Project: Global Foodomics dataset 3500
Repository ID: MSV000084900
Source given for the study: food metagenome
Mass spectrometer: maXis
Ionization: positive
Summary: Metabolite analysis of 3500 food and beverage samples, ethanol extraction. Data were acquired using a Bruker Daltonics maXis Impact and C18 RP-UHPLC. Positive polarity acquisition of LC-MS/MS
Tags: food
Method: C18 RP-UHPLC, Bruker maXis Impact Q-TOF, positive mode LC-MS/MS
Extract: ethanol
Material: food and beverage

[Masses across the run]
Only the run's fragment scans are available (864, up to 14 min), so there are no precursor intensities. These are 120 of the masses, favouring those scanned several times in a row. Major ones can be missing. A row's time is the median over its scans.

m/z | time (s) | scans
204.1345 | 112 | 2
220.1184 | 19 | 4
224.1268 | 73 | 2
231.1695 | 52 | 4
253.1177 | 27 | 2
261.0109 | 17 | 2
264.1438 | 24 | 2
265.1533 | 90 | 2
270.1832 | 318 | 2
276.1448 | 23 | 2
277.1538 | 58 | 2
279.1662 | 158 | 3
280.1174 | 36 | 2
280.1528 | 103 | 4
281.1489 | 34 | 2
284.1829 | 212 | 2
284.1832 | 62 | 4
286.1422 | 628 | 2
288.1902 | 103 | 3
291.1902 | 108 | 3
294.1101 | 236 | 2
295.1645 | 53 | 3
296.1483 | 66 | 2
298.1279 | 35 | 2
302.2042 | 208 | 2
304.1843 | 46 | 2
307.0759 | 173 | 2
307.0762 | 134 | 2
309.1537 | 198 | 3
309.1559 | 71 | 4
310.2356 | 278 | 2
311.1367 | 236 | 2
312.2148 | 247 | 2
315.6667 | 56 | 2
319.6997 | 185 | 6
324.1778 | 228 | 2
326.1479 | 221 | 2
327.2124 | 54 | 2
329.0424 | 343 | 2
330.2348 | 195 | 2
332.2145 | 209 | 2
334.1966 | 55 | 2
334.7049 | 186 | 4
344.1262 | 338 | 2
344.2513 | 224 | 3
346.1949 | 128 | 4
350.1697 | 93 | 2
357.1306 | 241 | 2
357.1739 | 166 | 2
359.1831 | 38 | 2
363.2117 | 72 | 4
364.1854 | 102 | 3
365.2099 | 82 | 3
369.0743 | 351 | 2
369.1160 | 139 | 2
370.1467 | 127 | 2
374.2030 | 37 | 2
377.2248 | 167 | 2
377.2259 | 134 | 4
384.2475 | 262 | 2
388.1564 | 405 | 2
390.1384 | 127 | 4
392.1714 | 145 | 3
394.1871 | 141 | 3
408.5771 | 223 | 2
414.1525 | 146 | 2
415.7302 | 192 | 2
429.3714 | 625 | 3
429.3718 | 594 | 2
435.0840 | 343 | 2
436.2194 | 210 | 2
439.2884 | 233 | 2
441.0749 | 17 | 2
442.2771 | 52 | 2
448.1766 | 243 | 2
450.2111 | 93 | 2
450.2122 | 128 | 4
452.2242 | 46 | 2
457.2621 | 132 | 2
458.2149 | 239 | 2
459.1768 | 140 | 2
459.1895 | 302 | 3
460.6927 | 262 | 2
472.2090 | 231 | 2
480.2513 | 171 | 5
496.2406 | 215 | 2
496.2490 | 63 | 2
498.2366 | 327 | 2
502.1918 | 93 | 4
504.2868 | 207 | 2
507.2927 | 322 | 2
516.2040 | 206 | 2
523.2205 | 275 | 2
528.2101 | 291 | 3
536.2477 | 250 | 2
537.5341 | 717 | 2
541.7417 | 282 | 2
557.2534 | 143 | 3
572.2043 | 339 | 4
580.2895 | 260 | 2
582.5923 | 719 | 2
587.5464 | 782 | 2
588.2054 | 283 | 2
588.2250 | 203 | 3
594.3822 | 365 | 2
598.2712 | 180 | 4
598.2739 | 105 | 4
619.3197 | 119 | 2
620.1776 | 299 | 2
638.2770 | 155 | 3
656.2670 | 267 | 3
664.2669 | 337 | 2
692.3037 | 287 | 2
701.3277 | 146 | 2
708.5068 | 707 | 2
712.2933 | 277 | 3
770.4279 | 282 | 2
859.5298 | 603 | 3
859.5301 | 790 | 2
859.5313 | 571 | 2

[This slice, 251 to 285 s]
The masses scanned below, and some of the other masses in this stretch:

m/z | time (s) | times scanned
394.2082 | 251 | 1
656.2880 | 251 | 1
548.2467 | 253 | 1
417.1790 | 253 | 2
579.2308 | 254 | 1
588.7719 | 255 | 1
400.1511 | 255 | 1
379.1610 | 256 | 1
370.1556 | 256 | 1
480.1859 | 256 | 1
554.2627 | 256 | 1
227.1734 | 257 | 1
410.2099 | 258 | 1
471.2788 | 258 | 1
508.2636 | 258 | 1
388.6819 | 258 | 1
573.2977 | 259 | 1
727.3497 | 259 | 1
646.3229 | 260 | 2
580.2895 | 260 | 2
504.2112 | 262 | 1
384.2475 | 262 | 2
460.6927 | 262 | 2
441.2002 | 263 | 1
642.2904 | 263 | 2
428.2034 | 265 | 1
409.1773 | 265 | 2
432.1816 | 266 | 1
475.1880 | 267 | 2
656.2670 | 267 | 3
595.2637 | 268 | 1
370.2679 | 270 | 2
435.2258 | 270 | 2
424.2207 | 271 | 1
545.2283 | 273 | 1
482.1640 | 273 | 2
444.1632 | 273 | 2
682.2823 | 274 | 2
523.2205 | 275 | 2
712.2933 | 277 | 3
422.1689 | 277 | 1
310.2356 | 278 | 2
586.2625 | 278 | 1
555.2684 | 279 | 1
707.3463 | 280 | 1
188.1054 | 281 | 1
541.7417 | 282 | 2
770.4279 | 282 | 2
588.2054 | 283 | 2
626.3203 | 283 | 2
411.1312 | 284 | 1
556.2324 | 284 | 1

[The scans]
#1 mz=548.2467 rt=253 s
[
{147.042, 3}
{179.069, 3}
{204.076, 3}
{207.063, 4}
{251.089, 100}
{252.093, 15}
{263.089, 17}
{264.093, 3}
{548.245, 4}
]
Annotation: Ranked ion formulas (unconfirmed): C28H38NO10+, score 0.24.

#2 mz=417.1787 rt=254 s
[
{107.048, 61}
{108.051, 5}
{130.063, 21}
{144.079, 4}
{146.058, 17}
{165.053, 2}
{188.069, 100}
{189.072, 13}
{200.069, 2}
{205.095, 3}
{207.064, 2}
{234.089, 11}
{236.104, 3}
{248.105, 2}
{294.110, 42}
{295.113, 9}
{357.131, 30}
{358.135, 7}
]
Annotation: Likely formula C25H24N2O4 ([M+H]+, ion C25H25N2O4+). Estimated probability 0.99.

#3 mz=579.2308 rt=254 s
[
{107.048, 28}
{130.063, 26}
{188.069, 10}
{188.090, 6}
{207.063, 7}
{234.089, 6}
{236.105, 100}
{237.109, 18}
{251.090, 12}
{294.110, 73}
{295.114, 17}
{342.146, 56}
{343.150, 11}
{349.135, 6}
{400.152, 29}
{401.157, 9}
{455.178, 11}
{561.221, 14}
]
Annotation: Neutral losses: H2O to 561.221. Ranked ion formulas (unconfirmed): C31H35N2O9+, score 0.23.

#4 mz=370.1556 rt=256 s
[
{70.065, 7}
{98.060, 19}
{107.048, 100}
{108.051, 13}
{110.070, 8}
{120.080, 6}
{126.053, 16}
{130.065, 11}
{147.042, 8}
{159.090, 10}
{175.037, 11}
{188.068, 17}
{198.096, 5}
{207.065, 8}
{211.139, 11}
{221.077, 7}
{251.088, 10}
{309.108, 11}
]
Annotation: Small ions: 159.090 C10H11N2+, 130.065 C9H8N+, 120.080 C8H10N+, 70.065 C4H8N+.

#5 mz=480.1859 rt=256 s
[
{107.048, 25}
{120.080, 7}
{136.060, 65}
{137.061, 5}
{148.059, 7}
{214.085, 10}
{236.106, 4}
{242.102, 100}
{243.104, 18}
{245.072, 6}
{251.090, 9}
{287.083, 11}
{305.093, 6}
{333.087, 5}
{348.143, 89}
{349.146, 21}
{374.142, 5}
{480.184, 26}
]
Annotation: Neutral losses: C5H8O4 to 348.143. Small ions: 120.080 C8H10N+.

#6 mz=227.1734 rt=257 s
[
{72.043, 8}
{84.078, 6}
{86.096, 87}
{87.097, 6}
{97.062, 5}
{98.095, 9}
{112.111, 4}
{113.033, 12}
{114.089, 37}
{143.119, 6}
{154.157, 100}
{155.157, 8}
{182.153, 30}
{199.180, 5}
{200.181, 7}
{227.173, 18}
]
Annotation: The ion is C12H23N2O2+. Estimated probability 1.00. Likely class: Carboxylic acids and derivatives.

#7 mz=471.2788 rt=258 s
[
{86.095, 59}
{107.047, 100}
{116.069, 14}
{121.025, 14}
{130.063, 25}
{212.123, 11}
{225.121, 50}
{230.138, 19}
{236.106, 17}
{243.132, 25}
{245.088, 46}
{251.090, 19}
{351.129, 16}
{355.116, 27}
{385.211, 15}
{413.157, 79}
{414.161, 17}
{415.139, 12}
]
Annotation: Tentative composition C22H39N4O7+. The call may need more than this one scan. Estimated probability 0.54.

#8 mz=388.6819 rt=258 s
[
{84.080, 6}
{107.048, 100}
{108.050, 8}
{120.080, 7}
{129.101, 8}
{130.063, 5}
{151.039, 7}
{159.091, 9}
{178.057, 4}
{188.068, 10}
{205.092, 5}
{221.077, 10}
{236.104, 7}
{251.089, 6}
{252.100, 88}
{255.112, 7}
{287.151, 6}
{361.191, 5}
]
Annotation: Small ions: 120.080 C8H10N+, 84.080 C5H10N+.

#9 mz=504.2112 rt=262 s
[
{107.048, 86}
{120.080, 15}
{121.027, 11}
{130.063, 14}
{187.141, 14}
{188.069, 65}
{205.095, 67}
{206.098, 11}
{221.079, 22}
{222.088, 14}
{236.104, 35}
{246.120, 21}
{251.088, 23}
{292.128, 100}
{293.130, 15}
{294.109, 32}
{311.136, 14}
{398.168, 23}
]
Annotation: Tentative composition C28H30N3O6+. Estimated probability 0.52.

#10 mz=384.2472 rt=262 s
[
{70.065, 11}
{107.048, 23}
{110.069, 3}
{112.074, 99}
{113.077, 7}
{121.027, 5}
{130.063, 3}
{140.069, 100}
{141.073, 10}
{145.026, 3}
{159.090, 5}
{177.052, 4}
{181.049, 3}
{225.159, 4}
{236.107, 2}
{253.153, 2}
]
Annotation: Likely formula C19H33N3O5 ([M+H]+, ion C19H34N3O5+). Estimated probability 0.92.

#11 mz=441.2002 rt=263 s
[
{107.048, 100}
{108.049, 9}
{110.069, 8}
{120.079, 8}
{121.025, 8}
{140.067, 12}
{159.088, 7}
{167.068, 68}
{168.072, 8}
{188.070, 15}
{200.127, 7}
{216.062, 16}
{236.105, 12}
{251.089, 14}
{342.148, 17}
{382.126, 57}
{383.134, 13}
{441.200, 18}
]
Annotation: Neutral losses: C3H9N to 382.126. [M+H]+ of C24H28N2O6, probably Diferuloyl putrescine, COc1cc(C=CC(=O)NCCCCNC(=O)C=Cc2ccc(O)c(OC)c2)ccc1O. Estimated probability 0.87. Likely class: Cinnamic acids and derivatives. This scan alone may not settle the call.
Chance of each structure for C24H28N2O6 [M+H]+:
- 0.87 Diferuloyl putrescine, COc1cc(C=CC(=O)NCCCCNC(=O)C=Cc2ccc(O)c(OC)c2)ccc1O
- 0.13 other

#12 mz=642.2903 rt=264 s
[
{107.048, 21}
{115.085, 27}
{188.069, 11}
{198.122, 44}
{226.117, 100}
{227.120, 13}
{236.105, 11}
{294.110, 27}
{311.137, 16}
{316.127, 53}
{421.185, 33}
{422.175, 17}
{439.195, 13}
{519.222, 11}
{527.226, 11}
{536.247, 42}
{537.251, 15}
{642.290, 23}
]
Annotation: Small ions: 115.085 C5H11N2O+.

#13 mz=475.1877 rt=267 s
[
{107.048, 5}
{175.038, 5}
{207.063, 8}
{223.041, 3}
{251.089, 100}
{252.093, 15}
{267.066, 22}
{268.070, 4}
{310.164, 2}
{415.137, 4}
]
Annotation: Ranked ion formulas (unconfirmed): C24H31N2O6S+, score 0.13.

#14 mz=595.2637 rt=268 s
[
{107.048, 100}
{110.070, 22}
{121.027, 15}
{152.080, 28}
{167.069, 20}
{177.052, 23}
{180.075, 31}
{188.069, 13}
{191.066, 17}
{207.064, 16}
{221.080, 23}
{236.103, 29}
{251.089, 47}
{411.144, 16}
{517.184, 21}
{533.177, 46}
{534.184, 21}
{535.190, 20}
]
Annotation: Unknown.

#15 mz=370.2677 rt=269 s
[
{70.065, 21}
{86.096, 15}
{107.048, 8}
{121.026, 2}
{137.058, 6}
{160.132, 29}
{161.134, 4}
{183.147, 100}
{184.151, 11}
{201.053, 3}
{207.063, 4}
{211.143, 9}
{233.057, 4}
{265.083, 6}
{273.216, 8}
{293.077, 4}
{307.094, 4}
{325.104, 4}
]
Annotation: Likely formula C19H35N3O4 ([M+H]+, ion C19H36N3O4+). Estimated probability 0.93.

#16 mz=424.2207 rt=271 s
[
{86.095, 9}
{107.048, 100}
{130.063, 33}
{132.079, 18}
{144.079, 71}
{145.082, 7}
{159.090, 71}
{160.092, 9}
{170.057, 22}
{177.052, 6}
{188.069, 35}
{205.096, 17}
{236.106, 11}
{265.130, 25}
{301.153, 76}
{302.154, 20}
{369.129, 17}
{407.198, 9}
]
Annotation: Likely formula C24H29N3O4 ([M+H]+, ion C24H30N3O4+). Estimated probability 0.99. Likely class: Carboxylic acids and derivatives.

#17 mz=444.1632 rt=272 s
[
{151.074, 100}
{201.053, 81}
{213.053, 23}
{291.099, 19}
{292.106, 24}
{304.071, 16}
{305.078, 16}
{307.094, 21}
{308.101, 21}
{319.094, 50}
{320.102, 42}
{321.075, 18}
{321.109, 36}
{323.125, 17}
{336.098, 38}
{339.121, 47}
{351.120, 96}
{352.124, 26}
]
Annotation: The ion is C23H26NO8+. Estimated probability 0.97.

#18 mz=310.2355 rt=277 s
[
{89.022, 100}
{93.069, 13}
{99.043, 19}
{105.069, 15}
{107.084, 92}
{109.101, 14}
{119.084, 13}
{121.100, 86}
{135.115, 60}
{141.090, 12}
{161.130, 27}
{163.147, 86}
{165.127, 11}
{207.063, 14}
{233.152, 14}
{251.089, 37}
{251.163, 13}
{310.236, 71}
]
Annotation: The ion is C18H32NO3+. Estimated probability 1.00.

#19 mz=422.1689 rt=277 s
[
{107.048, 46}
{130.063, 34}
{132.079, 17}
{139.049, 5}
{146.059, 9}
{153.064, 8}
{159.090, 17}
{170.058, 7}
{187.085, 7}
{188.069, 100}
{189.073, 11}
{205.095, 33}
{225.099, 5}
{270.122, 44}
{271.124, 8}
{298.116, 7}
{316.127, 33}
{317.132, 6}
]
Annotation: Small ions: 159.090 C10H11N2+, 139.049 C6H7N2O2+. Often a marker: 159.090 (tryptophan immonium); isomers are possible. Ranked ion formulas (unconfirmed): C23H24N3O5+, score 0.37.

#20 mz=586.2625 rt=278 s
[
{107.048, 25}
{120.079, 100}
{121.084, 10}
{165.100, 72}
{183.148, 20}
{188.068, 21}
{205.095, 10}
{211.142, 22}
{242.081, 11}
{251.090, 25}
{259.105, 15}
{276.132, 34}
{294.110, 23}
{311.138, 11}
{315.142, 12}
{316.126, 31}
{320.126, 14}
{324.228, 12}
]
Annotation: Tentative composition C32H36N5O6+. Estimated probability 0.59.

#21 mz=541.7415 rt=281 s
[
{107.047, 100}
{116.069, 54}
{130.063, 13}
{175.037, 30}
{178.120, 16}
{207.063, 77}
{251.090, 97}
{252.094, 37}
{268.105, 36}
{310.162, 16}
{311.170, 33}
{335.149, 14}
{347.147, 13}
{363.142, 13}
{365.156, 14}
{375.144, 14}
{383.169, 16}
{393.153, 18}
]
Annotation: Small ions: 116.069 C5H10NO2+.

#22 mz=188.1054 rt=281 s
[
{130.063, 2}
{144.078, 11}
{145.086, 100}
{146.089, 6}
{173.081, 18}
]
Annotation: Likely formula C12H13NO ([M+H]+, ion C12H14NO+). Estimated probability 0.96.

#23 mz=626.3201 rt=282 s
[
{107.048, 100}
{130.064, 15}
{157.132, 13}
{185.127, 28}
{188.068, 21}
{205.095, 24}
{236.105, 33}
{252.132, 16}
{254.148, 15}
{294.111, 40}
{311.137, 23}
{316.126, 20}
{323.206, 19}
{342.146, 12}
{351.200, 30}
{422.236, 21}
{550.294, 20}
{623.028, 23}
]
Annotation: Small ions: 130.064 C9H8N+.

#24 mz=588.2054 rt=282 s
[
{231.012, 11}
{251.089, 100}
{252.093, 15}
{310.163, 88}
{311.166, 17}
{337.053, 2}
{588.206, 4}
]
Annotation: Ranked ion formulas (unconfirmed): C29H34NO12+, score 0.42.

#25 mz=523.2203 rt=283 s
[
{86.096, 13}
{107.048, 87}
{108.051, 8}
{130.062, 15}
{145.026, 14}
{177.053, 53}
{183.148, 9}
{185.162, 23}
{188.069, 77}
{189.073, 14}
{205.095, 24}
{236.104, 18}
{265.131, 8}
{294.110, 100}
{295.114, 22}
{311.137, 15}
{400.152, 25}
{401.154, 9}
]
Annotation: Likely formula C32H30N2O5 ([M+H]+, ion C32H31N2O5+). Estimated probability 0.88.

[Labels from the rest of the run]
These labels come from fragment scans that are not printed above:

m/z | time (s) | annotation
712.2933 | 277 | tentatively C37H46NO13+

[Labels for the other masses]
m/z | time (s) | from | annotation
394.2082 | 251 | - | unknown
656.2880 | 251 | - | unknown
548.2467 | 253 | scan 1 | unknown
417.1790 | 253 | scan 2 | probably C25H24N2O4 [M+H]+
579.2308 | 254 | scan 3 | unknown
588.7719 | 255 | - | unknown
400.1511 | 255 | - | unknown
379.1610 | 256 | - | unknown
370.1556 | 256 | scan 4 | unknown
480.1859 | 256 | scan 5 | unknown
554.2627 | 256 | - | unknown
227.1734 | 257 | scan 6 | C12H23N2O2+
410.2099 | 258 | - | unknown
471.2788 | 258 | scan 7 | tentatively C22H39N4O7+
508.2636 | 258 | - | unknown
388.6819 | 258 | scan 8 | unknown
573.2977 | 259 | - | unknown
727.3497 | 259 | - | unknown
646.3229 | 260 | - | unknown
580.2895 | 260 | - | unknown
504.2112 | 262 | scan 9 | tentatively C28H30N3O6+
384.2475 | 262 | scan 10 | probably C19H33N3O5 [M+H]+
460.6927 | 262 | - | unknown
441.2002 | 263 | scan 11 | likely Diferuloyl putrescine, C24H28N2O6 [M+H]+
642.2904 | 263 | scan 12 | unknown
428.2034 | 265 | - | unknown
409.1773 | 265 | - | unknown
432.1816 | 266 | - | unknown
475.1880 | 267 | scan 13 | unknown
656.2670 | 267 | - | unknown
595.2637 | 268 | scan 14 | unknown
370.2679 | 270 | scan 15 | probably C19H35N3O4 [M+H]+
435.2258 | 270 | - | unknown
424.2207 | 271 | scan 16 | probably C24H29N3O4 [M+H]+
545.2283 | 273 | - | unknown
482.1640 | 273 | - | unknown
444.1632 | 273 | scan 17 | C23H26NO8+
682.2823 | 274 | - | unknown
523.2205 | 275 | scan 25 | probably C32H30N2O5 [M+H]+
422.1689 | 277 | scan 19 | unknown
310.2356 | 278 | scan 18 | C18H32NO3+
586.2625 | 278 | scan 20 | tentatively C32H36N5O6+
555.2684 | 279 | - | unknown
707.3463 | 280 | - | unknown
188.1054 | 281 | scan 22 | probably C12H13NO [M+H]+
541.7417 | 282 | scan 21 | unknown
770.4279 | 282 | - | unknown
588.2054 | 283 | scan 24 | unknown
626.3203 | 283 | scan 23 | unknown
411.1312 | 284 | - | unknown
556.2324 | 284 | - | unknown